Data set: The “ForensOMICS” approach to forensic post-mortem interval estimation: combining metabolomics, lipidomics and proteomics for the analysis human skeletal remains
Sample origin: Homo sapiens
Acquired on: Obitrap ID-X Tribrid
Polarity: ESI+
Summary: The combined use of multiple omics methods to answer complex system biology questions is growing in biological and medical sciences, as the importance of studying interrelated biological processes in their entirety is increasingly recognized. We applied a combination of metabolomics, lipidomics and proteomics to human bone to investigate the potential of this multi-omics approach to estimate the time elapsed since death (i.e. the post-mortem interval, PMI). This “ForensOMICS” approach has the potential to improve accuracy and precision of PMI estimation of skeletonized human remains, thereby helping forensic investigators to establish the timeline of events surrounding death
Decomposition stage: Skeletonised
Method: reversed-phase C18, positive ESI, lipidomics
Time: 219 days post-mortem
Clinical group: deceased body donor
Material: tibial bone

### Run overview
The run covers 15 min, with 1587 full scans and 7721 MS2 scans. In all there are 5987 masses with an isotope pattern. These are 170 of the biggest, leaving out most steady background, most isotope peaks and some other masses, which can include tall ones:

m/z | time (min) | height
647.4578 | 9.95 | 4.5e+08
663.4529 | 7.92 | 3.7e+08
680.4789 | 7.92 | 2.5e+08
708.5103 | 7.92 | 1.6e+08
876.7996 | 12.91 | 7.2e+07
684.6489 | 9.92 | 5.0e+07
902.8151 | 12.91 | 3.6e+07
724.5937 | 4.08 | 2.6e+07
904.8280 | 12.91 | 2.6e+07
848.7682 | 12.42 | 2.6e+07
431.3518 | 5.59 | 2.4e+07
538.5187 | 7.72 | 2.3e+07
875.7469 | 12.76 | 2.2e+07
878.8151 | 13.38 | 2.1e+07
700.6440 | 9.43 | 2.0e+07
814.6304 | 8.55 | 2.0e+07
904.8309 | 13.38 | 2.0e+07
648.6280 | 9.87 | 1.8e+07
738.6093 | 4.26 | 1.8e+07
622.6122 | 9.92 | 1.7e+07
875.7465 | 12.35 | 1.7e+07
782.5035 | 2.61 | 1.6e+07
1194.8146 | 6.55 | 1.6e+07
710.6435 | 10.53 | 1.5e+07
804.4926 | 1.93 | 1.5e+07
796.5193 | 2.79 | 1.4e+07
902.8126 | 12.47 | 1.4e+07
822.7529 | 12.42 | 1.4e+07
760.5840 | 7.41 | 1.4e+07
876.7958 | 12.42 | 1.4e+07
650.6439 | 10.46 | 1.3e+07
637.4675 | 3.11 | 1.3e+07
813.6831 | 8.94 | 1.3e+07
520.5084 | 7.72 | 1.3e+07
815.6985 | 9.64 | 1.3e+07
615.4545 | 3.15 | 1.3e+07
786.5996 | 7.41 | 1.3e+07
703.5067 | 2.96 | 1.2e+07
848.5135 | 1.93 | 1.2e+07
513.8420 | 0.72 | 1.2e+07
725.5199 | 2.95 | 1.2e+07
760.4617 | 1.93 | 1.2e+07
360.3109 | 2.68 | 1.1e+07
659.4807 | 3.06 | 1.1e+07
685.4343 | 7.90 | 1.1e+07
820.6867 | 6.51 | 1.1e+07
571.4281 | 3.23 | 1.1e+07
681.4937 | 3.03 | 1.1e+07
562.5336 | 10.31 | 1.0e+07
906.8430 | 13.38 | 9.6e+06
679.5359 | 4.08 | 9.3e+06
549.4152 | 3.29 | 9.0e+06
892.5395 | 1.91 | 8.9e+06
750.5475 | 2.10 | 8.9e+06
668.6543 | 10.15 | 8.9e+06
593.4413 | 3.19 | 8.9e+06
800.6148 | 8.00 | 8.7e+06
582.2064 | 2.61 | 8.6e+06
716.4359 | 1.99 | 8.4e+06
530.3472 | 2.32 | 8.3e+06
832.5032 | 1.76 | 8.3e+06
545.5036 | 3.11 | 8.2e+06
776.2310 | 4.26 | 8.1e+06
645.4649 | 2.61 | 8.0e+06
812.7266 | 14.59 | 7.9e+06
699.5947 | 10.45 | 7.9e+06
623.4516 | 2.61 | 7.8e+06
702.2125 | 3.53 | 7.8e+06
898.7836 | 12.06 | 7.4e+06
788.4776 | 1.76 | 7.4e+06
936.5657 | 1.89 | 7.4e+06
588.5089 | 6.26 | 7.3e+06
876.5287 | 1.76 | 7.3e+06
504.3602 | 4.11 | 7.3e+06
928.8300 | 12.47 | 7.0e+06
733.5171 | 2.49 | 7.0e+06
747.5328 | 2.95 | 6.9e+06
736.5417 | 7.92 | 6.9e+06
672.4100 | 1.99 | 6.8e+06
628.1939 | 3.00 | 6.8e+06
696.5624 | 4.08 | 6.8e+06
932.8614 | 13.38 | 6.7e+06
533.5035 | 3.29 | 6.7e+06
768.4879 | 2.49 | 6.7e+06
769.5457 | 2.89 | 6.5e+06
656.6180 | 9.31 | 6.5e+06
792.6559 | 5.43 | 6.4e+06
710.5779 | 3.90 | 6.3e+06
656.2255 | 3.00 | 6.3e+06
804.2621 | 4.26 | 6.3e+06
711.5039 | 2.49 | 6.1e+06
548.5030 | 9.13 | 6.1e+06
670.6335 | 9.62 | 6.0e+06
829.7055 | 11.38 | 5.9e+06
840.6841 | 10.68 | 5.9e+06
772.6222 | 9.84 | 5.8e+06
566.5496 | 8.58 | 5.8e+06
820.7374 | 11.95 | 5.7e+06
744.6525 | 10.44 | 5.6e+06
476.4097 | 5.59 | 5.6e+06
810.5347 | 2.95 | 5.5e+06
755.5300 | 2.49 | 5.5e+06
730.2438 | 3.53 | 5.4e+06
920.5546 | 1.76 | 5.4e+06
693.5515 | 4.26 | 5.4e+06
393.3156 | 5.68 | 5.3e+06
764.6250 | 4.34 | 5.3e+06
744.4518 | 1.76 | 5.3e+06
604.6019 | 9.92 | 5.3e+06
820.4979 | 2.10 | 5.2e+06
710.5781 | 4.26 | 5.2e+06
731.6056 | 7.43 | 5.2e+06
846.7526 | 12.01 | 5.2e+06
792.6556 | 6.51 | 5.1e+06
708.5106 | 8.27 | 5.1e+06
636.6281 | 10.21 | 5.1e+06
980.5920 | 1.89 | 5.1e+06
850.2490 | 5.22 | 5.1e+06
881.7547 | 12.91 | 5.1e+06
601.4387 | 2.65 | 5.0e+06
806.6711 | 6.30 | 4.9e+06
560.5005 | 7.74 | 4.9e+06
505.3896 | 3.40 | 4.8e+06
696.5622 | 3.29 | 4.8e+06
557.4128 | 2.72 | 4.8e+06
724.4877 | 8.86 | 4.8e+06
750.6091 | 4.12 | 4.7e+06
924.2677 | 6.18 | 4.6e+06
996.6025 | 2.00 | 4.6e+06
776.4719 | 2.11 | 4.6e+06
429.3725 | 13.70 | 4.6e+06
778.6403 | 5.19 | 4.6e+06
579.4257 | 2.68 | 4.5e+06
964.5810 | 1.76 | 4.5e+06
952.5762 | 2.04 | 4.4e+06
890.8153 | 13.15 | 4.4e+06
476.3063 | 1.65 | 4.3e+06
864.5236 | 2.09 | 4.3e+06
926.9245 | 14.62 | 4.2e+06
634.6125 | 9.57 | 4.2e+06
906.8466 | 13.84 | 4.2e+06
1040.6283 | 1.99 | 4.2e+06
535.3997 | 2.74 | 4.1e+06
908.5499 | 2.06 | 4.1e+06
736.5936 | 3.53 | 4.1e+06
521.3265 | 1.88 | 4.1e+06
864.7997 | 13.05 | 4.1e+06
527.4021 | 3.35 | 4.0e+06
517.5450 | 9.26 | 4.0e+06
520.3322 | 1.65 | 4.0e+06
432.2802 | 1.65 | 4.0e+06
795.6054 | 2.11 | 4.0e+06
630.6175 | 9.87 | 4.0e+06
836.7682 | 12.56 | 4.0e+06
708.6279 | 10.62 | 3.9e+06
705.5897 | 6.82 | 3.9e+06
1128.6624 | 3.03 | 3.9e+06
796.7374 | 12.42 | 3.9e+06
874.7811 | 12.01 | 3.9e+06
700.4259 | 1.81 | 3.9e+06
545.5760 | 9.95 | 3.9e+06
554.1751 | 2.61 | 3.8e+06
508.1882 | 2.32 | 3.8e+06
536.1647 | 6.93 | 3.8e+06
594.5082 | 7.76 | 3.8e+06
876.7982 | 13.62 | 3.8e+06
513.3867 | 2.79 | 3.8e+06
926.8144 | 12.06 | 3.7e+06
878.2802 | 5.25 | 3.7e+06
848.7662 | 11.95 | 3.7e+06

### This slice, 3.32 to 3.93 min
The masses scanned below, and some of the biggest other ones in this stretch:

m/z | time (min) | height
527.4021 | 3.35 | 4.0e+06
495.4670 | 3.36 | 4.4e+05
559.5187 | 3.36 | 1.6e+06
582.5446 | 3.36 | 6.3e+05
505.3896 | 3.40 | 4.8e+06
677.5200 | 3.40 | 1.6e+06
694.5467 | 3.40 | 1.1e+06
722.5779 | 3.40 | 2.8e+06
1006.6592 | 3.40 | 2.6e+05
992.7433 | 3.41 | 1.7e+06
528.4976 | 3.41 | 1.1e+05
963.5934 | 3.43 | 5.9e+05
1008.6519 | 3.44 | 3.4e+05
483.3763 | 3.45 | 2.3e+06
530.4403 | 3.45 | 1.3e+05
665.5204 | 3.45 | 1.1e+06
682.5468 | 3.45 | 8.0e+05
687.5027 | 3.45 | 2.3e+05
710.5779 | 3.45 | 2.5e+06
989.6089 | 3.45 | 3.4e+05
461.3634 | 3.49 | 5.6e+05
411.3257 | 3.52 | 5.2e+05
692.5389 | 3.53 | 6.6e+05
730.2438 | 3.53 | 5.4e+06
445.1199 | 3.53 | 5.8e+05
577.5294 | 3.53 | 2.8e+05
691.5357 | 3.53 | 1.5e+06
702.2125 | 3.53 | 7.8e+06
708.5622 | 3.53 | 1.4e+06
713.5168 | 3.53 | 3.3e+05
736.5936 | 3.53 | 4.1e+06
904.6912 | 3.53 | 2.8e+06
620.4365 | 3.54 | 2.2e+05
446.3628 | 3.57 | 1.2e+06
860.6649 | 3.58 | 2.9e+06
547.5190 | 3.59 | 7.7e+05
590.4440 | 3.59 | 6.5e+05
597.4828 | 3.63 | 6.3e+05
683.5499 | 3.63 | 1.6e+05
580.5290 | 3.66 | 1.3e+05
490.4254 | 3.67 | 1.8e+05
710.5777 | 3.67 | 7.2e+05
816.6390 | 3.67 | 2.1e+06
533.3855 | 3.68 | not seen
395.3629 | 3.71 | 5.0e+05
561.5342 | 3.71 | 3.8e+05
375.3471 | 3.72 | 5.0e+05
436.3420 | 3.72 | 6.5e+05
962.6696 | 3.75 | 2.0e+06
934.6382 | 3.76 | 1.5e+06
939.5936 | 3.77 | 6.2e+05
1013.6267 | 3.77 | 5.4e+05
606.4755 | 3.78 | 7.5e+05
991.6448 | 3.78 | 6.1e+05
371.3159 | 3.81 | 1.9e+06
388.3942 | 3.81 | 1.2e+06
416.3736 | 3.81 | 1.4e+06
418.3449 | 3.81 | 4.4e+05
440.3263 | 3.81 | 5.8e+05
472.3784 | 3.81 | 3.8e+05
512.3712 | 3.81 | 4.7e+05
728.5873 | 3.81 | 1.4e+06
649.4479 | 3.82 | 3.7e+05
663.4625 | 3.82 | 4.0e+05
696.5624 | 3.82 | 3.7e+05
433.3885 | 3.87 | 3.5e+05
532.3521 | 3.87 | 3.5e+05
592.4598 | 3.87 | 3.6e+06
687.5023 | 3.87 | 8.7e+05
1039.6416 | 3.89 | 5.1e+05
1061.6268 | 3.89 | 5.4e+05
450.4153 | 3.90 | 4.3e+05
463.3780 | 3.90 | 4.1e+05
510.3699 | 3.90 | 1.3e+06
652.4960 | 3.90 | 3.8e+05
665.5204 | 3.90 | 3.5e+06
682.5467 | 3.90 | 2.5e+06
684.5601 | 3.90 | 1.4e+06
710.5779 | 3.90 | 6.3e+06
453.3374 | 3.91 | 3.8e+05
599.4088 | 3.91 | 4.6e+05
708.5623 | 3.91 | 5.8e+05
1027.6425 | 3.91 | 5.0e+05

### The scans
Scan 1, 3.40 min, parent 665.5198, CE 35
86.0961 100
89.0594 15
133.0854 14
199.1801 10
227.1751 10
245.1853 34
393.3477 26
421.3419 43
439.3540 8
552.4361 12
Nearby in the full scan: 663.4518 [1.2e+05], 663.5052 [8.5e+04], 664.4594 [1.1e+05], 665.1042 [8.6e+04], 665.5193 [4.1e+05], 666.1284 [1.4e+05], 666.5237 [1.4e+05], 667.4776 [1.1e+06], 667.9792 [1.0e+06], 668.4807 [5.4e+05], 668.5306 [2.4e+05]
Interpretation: Ion C37H69N4O6+, likely [M+H]+ of C37H68N4O6; structure open.
Assigned peaks: 86.0961 = C5H12N+; 199.1801 = C11H23N2O+; 227.1751 = C12H23N2O2+; 245.1853 = C12H25N2O3+; 393.3477 = C24H45N2O2+; 421.3419 = C25H45N2O3+; 552.4361 = C31H58N3O5+

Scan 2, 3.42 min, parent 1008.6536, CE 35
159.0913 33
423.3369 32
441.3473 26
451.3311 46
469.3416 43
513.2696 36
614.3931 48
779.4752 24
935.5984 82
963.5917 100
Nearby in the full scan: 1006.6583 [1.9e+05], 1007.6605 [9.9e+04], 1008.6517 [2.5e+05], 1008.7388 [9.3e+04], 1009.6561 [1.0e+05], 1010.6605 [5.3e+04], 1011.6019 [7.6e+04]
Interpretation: Small ions: 159.0913 C10H11N2+. Commonly read as 159.0913 (tryptophan immonium), though other structures fit. No confident formula. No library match.

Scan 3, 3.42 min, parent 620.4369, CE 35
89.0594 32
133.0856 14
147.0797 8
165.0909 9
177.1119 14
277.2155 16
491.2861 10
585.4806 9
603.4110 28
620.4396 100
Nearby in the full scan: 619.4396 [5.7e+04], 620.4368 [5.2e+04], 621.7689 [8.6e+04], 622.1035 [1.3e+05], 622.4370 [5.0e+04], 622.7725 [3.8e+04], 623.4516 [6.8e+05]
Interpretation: Losses from the precursor: NH3 to 603.4110. Small ions: 165.0909 C10H13O2+, 89.0594 C4H9O2+. Commonly read as 89.0594 (polyethylene glycol unit), though other structures fit. No confident formula. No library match.

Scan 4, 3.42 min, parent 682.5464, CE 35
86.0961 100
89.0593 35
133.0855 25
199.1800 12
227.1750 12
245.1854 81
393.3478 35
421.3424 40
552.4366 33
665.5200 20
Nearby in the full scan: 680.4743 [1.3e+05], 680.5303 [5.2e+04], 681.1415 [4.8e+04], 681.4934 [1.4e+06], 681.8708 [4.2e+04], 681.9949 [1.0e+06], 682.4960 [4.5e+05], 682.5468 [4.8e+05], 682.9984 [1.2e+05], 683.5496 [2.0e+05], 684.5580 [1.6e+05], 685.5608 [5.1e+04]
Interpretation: Appears at about the same time as scan 1, and the two masses fit one molecule, C37H68N4O6, as [M+H]+ there and [M+NH4]+ here. That would make the ion C37H72N5O6+.
Assigned peaks: 86.0961 = C5H12N+; 199.1800 = C11H23N2O+; 227.1750 = C12H23N2O2+; 245.1854 = C12H25N2O3+; 393.3478 = C24H45N2O2+; 421.3424 = C25H45N2O3+; 552.4366 = C31H58N3O5+; 665.5200 = C37H69N4O6+ (loss of NH3)

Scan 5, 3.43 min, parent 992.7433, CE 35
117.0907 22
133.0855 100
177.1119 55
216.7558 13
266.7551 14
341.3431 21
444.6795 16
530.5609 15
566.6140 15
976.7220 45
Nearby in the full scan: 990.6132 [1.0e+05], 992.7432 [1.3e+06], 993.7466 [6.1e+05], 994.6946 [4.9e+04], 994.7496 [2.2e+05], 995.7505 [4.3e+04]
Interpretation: Tentatively CCCCCCCCCCCCCCCCCCOCCOCCOCCOCCOCCOCCOCCOCCOCCOCCOCCOCCOCCOCCOCCOCCO or a related isomer (C50H102O17, [M+NH4]+). Likely class: Organooxygen compounds.
Assigned peaks: 117.0907 = C6H13O2+; 177.1119 = C8H17O4+
Ranked candidates for C50H102O17 [M+NH4]+: CCCCCCCCCCCCCCCCCCOCCOCCOCCOCCOCCOCCOCCOCCOCCOCCOCCOCCOCCOCCOCCOCCO: 0.31; CC(C)CCCCCCCCCCCCCCCOCCOCCOCCOCCOCCOCCOCCOCCOCCOCCOCCOCCOCCOCCOCCOCCO: 0.05; CCCCCCCCCCCCCCCCCCCOCC(CO)OCCOCCOCCOCCOCCOCCOCCOCCOCCOCCOCCOCCOCCOCCO (in silico): 0.03; other: 0.61

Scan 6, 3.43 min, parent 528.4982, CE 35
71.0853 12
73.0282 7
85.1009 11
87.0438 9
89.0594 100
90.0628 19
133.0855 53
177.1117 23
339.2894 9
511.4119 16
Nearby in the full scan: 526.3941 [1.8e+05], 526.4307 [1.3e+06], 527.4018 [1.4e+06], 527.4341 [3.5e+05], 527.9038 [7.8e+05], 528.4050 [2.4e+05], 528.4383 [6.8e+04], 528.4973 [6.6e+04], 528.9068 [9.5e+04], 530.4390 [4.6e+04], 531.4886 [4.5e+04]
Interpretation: Small ions: 89.0594 C4H9O2+, 87.0438 C4H7O2+, 85.1009 C6H13+, 73.0282 C3H5O2+, 71.0853 C5H11+. Commonly read as 89.0594 (polyethylene glycol unit), though other structures fit. No confident formula. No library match. The spectrum may be mixed.

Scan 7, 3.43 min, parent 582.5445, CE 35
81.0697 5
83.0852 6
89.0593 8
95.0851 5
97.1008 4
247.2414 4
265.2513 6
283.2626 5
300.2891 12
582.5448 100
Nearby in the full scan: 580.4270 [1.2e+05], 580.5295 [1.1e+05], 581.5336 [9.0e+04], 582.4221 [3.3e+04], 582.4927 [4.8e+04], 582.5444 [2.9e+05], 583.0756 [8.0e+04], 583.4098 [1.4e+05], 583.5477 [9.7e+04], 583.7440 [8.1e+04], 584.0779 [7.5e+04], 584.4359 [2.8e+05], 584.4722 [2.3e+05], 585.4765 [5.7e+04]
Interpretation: Tentative composition C36H72NO4+.
Assigned peaks: 81.0697 = C6H9+; 83.0852 = C6H11+; 95.0851 = C7H11+; 97.1008 = C7H13+; 247.2414 = C18H31+; 265.2513 = C18H33O+; 283.2626 = C18H35O2+; 300.2891 = C18H38NO2+; 582.5448 = C36H72NO4+ precursor

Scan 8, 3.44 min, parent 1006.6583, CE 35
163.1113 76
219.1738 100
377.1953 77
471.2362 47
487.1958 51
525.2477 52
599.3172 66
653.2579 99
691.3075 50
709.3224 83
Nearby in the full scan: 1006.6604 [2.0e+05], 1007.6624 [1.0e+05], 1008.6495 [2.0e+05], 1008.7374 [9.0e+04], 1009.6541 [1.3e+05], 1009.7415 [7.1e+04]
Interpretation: Small ions: 163.1113 C11H15O+. No confident formula. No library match.

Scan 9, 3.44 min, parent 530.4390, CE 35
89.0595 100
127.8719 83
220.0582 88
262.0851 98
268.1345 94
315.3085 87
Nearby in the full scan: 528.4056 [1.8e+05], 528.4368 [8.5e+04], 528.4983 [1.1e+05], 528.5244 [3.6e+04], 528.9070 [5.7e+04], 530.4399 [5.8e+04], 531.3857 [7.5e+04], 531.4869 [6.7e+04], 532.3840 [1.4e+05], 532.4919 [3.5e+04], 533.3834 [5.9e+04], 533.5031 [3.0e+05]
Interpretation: Tentative composition C30H60NO6+. This scan alone may not settle the call.

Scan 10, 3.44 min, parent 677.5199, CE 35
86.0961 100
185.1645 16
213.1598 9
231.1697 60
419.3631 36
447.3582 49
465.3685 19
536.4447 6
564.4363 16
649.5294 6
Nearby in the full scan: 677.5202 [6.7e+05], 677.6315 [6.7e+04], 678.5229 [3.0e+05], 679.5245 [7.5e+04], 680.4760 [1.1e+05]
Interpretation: Small ions: 86.0961 C5H12N+. Candidate ion formulas, none certain: C38H69N4O6+ 0.11. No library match.

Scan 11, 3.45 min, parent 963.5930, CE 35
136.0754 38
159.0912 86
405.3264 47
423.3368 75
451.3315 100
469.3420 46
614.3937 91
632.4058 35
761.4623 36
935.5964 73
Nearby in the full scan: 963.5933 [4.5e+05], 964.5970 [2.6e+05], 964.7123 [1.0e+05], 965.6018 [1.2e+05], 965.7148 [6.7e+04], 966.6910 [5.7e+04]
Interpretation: Losses from the precursor: CO to 935.5964. Small ions: 159.0912 C10H11N2+, 136.0754 C8H10NO+. Commonly read as 159.0912 (tryptophan immonium), 136.0754 (tyrosine immonium), though other structures fit. No confident formula. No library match.

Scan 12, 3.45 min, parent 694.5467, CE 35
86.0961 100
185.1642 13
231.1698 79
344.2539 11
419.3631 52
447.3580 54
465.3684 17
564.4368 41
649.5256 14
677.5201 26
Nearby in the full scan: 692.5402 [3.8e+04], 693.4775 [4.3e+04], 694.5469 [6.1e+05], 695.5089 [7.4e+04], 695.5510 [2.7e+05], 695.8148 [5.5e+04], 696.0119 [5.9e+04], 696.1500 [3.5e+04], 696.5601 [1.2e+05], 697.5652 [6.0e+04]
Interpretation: Losses from the precursor: NH3 to 677.5201, CH3NO to 649.5256. Small ions: 86.0961 C5H12N+. Commonly read as 86.0961 (leucine or isoleucine immonium), though other structures fit. No confident formula. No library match.

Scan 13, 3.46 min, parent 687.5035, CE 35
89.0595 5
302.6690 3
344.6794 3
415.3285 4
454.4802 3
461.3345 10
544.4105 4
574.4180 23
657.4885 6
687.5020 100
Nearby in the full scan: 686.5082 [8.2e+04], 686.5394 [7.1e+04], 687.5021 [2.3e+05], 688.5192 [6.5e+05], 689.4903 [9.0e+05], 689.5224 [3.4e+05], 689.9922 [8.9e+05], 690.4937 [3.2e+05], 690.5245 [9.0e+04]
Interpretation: Appears at about the same time as scan 1, and the two masses fit one molecule, C37H68N4O6, as [M+H]+ there and [M+Na]+ here. The ion is then C37H68N4NaO6+.
Assigned peaks: 415.3285 = C24H44N2NaO2+; 657.4885 = C36H66N4NaO5+ (loss of CH2O); 687.5020 = C37H68N4NaO6+ precursor

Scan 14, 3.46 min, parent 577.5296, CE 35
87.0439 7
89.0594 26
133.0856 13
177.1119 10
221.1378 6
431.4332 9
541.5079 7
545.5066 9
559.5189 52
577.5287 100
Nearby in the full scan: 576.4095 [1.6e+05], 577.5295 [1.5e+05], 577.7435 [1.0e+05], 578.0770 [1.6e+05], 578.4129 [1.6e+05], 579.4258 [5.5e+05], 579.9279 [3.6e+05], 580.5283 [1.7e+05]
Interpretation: Tentative composition C36H69N2O3+. Another ion of the same compound would help confirm this. The spectrum may be mixed.
Assigned peaks: 87.0439 = C4H7O2+; 431.4332 = C29H55N2+; 541.5079 = C36H65N2O+ (loss of 2 H2O); 559.5189 = C36H67N2O2+ (loss of H2O); 577.5287 = C36H69N2O3+ precursor

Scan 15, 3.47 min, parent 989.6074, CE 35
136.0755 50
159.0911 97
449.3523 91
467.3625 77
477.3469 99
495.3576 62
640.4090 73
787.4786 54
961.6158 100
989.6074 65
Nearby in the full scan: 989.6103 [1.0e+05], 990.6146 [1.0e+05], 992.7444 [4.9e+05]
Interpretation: Small ions: 159.0911 C10H11N2+, 136.0755 C8H10NO+. Commonly read as 159.0911 (tryptophan immonium), 136.0755 (tyrosine immonium), though other structures fit. No confident formula. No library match.

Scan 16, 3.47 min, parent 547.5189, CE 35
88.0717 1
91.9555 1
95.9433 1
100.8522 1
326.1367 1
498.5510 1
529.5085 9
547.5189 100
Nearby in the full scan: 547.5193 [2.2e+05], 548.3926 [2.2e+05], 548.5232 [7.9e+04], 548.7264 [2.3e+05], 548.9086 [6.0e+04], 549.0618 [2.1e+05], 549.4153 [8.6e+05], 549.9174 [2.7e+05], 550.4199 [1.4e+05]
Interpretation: Tentative composition C35H67N2O2+. This scan alone may not settle the call.
Assigned peaks: 529.5085 = C35H65N2O+ (loss of H2O); 547.5189 = C35H67N2O2+ precursor

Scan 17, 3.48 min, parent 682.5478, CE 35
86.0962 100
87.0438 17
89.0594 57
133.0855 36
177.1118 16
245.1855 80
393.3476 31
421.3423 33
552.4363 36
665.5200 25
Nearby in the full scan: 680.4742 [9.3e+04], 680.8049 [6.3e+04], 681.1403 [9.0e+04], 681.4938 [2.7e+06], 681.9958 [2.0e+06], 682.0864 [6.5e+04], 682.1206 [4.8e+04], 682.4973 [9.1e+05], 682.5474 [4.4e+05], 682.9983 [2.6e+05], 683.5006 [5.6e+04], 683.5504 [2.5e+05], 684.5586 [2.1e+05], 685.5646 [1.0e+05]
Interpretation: Appears at about the same time as scan 1, and the two masses fit one molecule, C37H68N4O6, as [M+H]+ there and [M+NH4]+ here. So this ion is probably C37H72N5O6+.
Assigned peaks: 86.0962 = C5H12N+; 87.0438 = C4H7O2+; 245.1855 = C12H25N2O3+; 393.3476 = C24H45N2O2+; 421.3423 = C25H45N2O3+; 552.4363 = C31H58N3O5+; 665.5200 = C37H69N4O6+ (loss of NH3)

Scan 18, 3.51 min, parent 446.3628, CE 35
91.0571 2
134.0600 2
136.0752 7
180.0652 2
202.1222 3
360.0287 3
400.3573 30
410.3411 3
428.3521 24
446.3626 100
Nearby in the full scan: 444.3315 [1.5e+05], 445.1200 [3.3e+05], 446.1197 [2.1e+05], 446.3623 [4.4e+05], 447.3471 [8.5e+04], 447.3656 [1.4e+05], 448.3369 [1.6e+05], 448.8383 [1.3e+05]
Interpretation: Best formula C28H47NO3 as [M+H]+; not identified further.
Assigned peaks: 134.0600 = C8H8NO+; 136.0752 = C8H10NO+; 180.0652 = C9H10NO3+; 202.1222 = C13H16NO+; 400.3573 = C27H46NO+ (loss of CH2O2); 410.3411 = C28H44NO+ (loss of 2 H2O); 428.3521 = C28H46NO2+ (loss of H2O); 446.3626 = C28H48NO3+ precursor

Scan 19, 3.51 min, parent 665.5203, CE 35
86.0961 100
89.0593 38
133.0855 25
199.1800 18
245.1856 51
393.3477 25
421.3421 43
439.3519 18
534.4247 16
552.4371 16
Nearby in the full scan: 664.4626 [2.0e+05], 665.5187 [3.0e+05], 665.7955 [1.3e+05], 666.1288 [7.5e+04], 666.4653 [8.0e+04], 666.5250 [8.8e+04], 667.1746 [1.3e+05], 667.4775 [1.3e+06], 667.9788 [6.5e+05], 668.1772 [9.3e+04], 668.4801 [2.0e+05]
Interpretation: Ion formula C37H69N4O6+; adduct and structure open.
Assigned peaks: 86.0961 = C5H12N+; 199.1800 = C11H23N2O+; 245.1856 = C12H25N2O3+; 393.3477 = C24H45N2O2+; 421.3421 = C25H45N2O3+; 439.3519 = C25H47N2O4+; 534.4247 = C31H56N3O4+

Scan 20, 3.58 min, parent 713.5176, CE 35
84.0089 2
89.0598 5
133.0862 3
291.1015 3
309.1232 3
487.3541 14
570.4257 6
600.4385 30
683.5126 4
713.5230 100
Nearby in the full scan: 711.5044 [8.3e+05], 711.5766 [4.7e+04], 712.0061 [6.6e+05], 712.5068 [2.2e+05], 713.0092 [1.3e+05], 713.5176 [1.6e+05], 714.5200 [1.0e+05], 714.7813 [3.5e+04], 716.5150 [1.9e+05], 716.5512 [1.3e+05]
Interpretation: Small ions: 89.0598 C4H9O2+. Commonly read as 89.0598 (polyethylene glycol unit), though other structures fit. No confident formula. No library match.

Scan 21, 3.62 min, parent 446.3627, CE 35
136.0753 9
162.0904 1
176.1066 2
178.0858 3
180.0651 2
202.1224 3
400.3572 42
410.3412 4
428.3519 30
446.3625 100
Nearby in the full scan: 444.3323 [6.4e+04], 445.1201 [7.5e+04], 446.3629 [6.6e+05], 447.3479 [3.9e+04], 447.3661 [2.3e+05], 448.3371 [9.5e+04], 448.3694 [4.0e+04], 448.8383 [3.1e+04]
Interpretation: Level 4: C28H48NO3+.
Assigned peaks: 136.0753 = C8H10NO+; 176.1066 = C11H14NO+; 178.0858 = C10H12NO2+; 180.0651 = C9H10NO3+; 202.1224 = C13H16NO+; 400.3572 = C27H46NO+ (loss of CH2O2); 410.3412 = C28H44NO+ (loss of 2 H2O); 428.3519 = C28H46NO2+ (loss of H2O); 446.3625 = C28H48NO3+ precursor

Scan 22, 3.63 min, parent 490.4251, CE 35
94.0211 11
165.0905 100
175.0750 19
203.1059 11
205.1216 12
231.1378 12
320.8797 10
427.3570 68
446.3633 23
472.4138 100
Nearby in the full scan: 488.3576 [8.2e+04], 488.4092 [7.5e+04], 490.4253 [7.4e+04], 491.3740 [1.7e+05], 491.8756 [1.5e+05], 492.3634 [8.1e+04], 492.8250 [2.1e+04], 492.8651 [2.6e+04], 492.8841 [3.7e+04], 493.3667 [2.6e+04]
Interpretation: Formula only (level 4): C31H55NO3, [M+H]+.
Assigned peaks: 165.0905 = C10H13O2+; 175.0750 = C11H11O2+; 203.1059 = C13H15O2+; 205.1216 = C13H17O2+; 231.1378 = C15H19O2+; 427.3570 = C29H47O2+; 446.3633 = C28H48NO3+ (loss of C3H8); 472.4138 = C31H54NO2+ (loss of H2O)

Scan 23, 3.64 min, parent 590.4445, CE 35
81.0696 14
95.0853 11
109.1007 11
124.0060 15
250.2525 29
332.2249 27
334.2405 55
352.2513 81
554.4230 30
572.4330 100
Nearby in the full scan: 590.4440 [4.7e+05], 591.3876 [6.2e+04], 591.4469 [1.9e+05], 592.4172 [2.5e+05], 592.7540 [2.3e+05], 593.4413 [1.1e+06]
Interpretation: Ion C32H64NO6S+, likely [M+H]+ of C32H63NO6S; structure open. Likely class: Fatty Acyls.
Assigned peaks: 81.0696 = C6H9+; 95.0853 = C7H11+; 109.1007 = C8H13+; 124.0060 = C2H6NO3S+; 250.2525 = C17H32N+; 332.2249 = C17H34NO3S+; 334.2405 = C17H36NO3S+; 352.2513 = C17H38NO4S+; 554.4230 = C32H60NO4S+ (loss of 2 H2O); 572.4330 = C32H62NO5S+ (loss of H2O)
Ranked candidates for C32H63NO6S [M+H]+: CC(C)CCCCCCCCCCCC(O)C(CS(=O)(=O)O)NC(=O)C(=O)CCCCCCCCCCC(C)C: 0.19; CCCCCC=CCCCCCCC(O)C(=O)NC(CS(=O)(=O)O)C(O)CCCCCCCCCCCCCC: 0.09; other: 0.72

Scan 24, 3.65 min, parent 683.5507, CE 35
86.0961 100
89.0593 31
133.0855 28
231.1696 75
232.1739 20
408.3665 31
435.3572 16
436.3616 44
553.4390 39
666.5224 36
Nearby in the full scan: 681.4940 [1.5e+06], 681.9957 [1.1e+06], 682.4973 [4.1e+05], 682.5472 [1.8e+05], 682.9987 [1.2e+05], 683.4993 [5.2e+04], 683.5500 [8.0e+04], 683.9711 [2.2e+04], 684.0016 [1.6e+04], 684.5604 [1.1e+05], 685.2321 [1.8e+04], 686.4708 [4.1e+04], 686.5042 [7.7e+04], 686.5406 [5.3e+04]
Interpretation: Ion C37H72N5O6+, likely [M+NH4]+ of C37H68N4O6; structure open. What was isolated is the M+1 isotope of that ion. The spectrum may be mixed.

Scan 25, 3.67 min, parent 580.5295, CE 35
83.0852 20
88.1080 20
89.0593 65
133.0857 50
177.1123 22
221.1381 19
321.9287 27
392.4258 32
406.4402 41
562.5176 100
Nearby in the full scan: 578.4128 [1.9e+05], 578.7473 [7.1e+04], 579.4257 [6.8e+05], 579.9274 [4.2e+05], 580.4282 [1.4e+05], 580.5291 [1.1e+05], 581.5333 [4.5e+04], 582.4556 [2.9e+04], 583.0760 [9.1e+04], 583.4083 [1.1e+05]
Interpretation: Tentative composition C36H70NO4+. The spectrum may be mixed.
Assigned peaks: 83.0852 = C6H11+; 406.4402 = C28H56N+; 562.5176 = C36H68NO3+ (loss of H2O)

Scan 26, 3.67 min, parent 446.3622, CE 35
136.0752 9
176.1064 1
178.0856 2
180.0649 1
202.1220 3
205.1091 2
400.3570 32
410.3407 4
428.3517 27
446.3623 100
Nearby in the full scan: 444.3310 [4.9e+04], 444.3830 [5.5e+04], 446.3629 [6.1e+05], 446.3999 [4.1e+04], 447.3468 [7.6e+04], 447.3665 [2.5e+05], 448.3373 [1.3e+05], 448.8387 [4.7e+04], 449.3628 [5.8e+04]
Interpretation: Level 4: C28H48NO3+.
Assigned peaks: 136.0752 = C8H10NO+; 176.1064 = C11H14NO+; 178.0856 = C10H12NO2+; 180.0649 = C9H10NO3+; 202.1220 = C13H16NO+; 400.3570 = C27H46NO+ (loss of CH2O2); 410.3407 = C28H44NO+ (loss of 2 H2O); 428.3517 = C28H46NO2+ (loss of H2O); 446.3623 = C28H48NO3+ precursor

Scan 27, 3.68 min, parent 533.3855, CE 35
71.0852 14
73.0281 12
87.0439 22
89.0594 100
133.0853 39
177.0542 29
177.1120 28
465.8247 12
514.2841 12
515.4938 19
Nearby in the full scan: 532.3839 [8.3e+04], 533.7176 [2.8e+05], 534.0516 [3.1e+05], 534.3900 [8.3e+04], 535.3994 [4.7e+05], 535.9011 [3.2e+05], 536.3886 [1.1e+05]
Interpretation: Small ions: 89.0594 C4H9O2+, 87.0439 C4H7O2+, 73.0281 C3H5O2+, 71.0852 C5H11+. Commonly read as 89.0594 (polyethylene glycol unit), though other structures fit. Candidate ion formulas, none certain: C29H57O6S+ 0.23. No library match.

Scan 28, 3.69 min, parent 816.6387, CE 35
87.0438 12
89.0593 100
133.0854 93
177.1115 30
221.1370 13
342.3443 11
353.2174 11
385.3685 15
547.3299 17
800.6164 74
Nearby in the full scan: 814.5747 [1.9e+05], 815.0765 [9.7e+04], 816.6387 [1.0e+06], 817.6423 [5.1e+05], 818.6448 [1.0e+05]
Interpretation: Ion C42H90NO13+, likely [M+NH4]+ of C42H86O13; structure open. Likely class: Organooxygen compounds.
Assigned peaks: 87.0438 = C4H7O2+; 89.0593 = C4H9O2+; 177.1115 = C8H17O4+; 221.1370 = C10H21O5+; 353.2174 = C16H33O8+; 385.3685 = C27H47N+•; 547.3299 = C24H51O13+
Ranked candidates for C42H86O13 [M+NH4]+: CCCCCCCCCCCCCCCCCCOCCOCCOCCOCCOCCOCCOCCOCCOCCOCCOCCOCCO: 0.50; CCCCCCCCC(CCCCCCCC)COCCOCCOCCOCCOCCOCCOCCOCCOCCOCCOCCOCCO: 0.03; other: 0.47

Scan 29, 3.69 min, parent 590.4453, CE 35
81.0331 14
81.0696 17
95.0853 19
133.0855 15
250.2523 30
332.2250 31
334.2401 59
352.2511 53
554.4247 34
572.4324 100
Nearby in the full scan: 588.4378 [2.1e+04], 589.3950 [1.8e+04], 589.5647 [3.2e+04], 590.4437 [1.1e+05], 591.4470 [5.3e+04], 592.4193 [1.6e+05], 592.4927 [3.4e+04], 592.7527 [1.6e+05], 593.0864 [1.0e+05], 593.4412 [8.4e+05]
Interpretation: Ion C32H64NO6S+, likely [M+H]+ of C32H63NO6S; structure open.
Assigned peaks: 81.0331 = C5H5O+; 81.0696 = C6H9+; 95.0853 = C7H11+; 250.2523 = C17H32N+; 332.2250 = C17H34NO3S+; 334.2401 = C17H36NO3S+; 352.2511 = C17H38NO4S+; 572.4324 = C32H62NO5S+ (loss of H2O)
Ranked candidates for C32H63NO6S [M+H]+: CC(C)CCCCCCCCCCCC(O)C(CS(=O)(=O)O)NC(=O)C(=O)CCCCCCCCCCC(C)C: 0.19; CCCCCC=CCCCCCCC(O)C(=O)NC(CS(=O)(=O)O)C(O)CCCCCCCCCCCCCC: 0.09; other: 0.72

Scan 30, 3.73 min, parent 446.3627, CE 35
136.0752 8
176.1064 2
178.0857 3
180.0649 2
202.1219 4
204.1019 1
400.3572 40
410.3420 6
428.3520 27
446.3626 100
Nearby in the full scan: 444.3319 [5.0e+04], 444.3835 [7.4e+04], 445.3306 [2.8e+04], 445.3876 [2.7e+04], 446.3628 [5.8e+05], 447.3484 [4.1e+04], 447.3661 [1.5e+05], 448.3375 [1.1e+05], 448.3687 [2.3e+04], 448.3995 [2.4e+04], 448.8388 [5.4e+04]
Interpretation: Formula only (level 4): C28H47NO3, [M+H]+.
Assigned peaks: 136.0752 = C8H10NO+; 176.1064 = C11H14NO+; 178.0857 = C10H12NO2+; 180.0649 = C9H10NO3+; 202.1219 = C13H16NO+; 400.3572 = C27H46NO+ (loss of CH2O2); 410.3420 = C28H44NO+ (loss of 2 H2O); 428.3520 = C28H46NO2+ (loss of H2O); 446.3626 = C28H48NO3+ precursor

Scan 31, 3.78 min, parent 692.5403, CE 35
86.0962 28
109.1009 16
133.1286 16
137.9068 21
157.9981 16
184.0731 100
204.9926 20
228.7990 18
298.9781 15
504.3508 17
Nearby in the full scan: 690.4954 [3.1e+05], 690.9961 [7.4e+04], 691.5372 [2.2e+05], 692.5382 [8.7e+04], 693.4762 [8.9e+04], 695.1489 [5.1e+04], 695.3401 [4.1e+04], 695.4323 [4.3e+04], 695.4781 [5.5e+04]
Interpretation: Small ions: 109.1009 C8H13+, 86.0962 C5H12N+. No confident formula. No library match.

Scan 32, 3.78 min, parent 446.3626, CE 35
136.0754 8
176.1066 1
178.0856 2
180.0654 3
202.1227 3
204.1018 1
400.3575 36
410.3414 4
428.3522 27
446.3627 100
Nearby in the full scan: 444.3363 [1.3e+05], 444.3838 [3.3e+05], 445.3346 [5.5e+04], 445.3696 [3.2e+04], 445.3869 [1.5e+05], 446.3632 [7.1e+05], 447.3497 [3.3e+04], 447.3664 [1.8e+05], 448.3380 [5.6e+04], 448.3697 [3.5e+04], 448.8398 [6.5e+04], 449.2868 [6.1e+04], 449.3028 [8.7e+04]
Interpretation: C28H48NO3+ fits the precursor's mass; [M+H]+ of C28H47NO3. Structure not assigned.
Assigned peaks: 136.0754 = C8H10NO+; 178.0856 = C10H12NO2+; 180.0654 = C9H10NO3+; 202.1227 = C13H16NO+; 400.3575 = C27H46NO+ (loss of CH2O2); 410.3414 = C28H44NO+ (loss of 2 H2O); 428.3522 = C28H46NO2+ (loss of H2O); 446.3627 = C28H48NO3+ precursor

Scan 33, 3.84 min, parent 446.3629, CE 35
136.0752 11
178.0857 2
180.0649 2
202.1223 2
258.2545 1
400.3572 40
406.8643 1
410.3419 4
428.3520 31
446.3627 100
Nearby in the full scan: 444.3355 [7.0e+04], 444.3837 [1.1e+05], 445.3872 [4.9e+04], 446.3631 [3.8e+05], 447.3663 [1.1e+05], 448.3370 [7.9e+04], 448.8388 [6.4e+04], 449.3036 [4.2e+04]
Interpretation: Tentative composition C28H48NO3+. This scan alone may not settle the call.
Assigned peaks: 136.0752 = C8H10NO+; 178.0857 = C10H12NO2+; 180.0649 = C9H10NO3+; 202.1223 = C13H16NO+; 400.3572 = C27H46NO+ (loss of CH2O2); 410.3419 = C28H44NO+ (loss of 2 H2O); 428.3520 = C28H46NO2+ (loss of H2O); 446.3627 = C28H48NO3+ precursor

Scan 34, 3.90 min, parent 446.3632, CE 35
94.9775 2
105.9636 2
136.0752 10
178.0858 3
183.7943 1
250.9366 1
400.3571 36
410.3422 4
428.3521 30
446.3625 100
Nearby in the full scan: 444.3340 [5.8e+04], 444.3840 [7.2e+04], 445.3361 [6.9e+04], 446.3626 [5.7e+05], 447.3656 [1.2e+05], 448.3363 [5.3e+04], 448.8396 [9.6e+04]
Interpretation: Tentative composition C28H48NO3+. This scan alone may not settle the call.
Assigned peaks: 136.0752 = C8H10NO+; 178.0858 = C10H12NO2+; 400.3571 = C27H46NO+ (loss of CH2O2); 410.3422 = C28H44NO+ (loss of 2 H2O); 428.3521 = C28H46NO2+ (loss of H2O); 446.3625 = C28H48NO3+ precursor

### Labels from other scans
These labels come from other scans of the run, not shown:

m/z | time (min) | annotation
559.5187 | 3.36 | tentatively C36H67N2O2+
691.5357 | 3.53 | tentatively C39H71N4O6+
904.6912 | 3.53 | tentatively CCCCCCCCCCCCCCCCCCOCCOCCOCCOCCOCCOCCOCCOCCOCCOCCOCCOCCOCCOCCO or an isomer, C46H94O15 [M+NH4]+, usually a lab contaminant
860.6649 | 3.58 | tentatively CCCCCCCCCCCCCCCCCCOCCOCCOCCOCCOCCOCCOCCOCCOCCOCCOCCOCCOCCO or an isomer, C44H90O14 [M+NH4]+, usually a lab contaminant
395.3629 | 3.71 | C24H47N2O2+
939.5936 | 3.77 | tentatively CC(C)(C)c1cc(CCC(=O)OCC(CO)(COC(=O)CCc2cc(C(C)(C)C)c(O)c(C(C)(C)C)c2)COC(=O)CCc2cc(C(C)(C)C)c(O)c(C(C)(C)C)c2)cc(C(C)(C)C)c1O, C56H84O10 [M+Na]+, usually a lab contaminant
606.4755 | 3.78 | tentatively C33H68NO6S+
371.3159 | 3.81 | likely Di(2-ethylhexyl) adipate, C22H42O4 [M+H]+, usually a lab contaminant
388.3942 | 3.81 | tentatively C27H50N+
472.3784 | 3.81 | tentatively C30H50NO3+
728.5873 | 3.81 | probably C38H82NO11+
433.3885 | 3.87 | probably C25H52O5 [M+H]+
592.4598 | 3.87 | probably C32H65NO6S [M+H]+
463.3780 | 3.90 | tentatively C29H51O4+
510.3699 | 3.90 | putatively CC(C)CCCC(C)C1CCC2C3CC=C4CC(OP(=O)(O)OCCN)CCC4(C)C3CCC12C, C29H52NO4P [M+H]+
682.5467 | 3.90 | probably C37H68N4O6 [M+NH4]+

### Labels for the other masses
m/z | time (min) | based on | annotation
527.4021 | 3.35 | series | probably an ethoxylated polymer, in a series with steps of C2H4O
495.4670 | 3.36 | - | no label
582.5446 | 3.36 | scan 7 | tentatively C36H72NO4+
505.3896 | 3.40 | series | probably an ethoxylated polymer, in a series with steps of C2H4O
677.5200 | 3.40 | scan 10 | no label
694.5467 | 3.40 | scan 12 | no label
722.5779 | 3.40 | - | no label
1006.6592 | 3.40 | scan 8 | no label
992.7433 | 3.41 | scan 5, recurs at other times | tentatively CCCCCCCCCCCCCCCCCCOCCOCCOCCOCCOCCOCCOCCOCCOCCOCCOCCOCCOCCOCCOCCOCCO or an isomer, C50H102O17 [M+NH4]+, usually a lab contaminant (perhaps background, or a peak's tail)
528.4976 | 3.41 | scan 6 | no label
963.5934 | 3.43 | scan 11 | no label
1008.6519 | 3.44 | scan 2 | no label
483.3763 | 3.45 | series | probably an ethoxylated polymer, in a series with steps of C2H4O
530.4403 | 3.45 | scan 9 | tentatively C30H60NO6+
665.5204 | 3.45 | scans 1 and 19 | probably C37H68N4O6 [M+H]+
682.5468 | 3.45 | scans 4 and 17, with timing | probably [M+NH4]+ of the molecule that gives 665.5204 (C37H68N4O6)
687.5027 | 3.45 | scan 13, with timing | probably [M+Na]+ of the molecule that gives 665.5204 (C37H68N4O6)
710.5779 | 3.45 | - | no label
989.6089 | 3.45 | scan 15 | no label
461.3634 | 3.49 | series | probably an ethoxylated polymer, in a series with steps of C2H4O
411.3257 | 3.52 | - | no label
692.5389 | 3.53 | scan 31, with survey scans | probably an isotope peak of 691.5357
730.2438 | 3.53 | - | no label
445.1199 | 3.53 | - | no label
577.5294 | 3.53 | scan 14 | tentatively C36H69N2O3+ (the spectrum may be mixed)
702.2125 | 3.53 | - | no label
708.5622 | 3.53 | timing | probably [M+NH4]+ of the molecule that gives 691.5357 (tentatively C39H70N4O6)
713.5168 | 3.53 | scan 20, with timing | probably [M+Na]+ of the molecule that gives 691.5357 (tentatively C39H70N4O6)
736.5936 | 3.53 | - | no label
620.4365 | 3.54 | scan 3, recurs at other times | no label (perhaps background, or a peak's tail)
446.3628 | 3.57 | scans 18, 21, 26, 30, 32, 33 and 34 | probably C28H47NO3 [M+H]+
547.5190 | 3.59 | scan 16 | tentatively C35H67N2O2+
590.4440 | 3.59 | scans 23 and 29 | probably C32H63NO6S [M+H]+
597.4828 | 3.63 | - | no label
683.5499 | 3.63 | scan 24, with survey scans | probably an isotope peak of 682.5469
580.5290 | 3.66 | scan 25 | tentatively C36H70NO4+ (the spectrum may be mixed)
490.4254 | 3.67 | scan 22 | probably C31H55NO3 [M+H]+
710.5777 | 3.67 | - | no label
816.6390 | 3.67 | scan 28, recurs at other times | probably C42H86O13 [M+NH4]+ (perhaps background, or a peak's tail)
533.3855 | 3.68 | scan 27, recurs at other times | no label (perhaps background, or a peak's tail)
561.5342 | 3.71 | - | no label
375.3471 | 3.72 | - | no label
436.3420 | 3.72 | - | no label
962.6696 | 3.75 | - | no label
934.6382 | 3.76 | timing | probably [M+NH4]+ of the molecule that gives 939.5936 (C56H84O10), usually a lab contaminant
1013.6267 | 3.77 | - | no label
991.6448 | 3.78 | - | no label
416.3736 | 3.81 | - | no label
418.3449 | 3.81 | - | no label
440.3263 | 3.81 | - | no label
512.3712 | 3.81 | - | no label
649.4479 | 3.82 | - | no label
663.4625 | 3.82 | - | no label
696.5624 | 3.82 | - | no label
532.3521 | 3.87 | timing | probably [M+Na]+ of the molecule that gives 510.3699 (C29H52NO4P)
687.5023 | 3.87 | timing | probably [M+Na]+ of the molecule that gives 682.5467 (C37H68N4O6)
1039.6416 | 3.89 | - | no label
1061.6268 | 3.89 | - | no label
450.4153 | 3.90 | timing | probably [M+NH4]+ of the molecule that gives 433.3885 (C25H52O5)
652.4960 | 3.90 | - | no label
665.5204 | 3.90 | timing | probably [M+H]+ of the molecule that gives 682.5467 (C37H68N4O6)
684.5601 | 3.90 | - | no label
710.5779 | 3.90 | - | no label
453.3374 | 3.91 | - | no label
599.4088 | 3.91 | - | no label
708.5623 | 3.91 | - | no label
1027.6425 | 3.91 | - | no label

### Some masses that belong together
- At 3.45 min, 3 masses probably come from one molecule, C37H68N4O6: 665.5204 [M+H]+, 687.5027 [M+Na]+ and 682.5468 [M+NH4]+.
- At 3.53 min, 3 masses probably come from one molecule, C39H70N4O6: 691.5357 [M+H]+, 713.5168 [M+Na]+ and 708.5622 [M+NH4]+.
- At 3.77 min, 2 masses probably come from one molecule, tentatively CC(C)(C)c1cc(CCC(=O)OCC(CO)(COC(=O)CCc2cc(C(C)(C)C)c(O)c(C(C)(C)C)c2)COC(=O)CCc2cc(C(C)(C)C)c(O)c(C(C)(C)C)c2)cc(C(C)(C)C)c1O (C56H84O10), usually a lab contaminant: 939.5936 [M+Na]+ and 934.6382 [M+NH4]+.
- At 3.87 min, 2 masses probably come from one molecule, C25H52O5: 433.3885 [M+H]+ and 450.4153 [M+NH4]+.
- At 3.90 min, 2 masses probably come from one molecule, putatively CC(C)CCCC(C)C1CCC2C3CC=C4CC(OP(=O)(O)OCCN)CCC4(C)C3CCC12C (C29H52NO4P): 510.3699 [M+H]+ and 532.3521 [M+Na]+.
- At 3.90 min, 3 masses probably come from one molecule, C37H68N4O6: 682.5467 [M+NH4]+, 665.5204 [M+H]+ and 687.5023 [M+Na]+.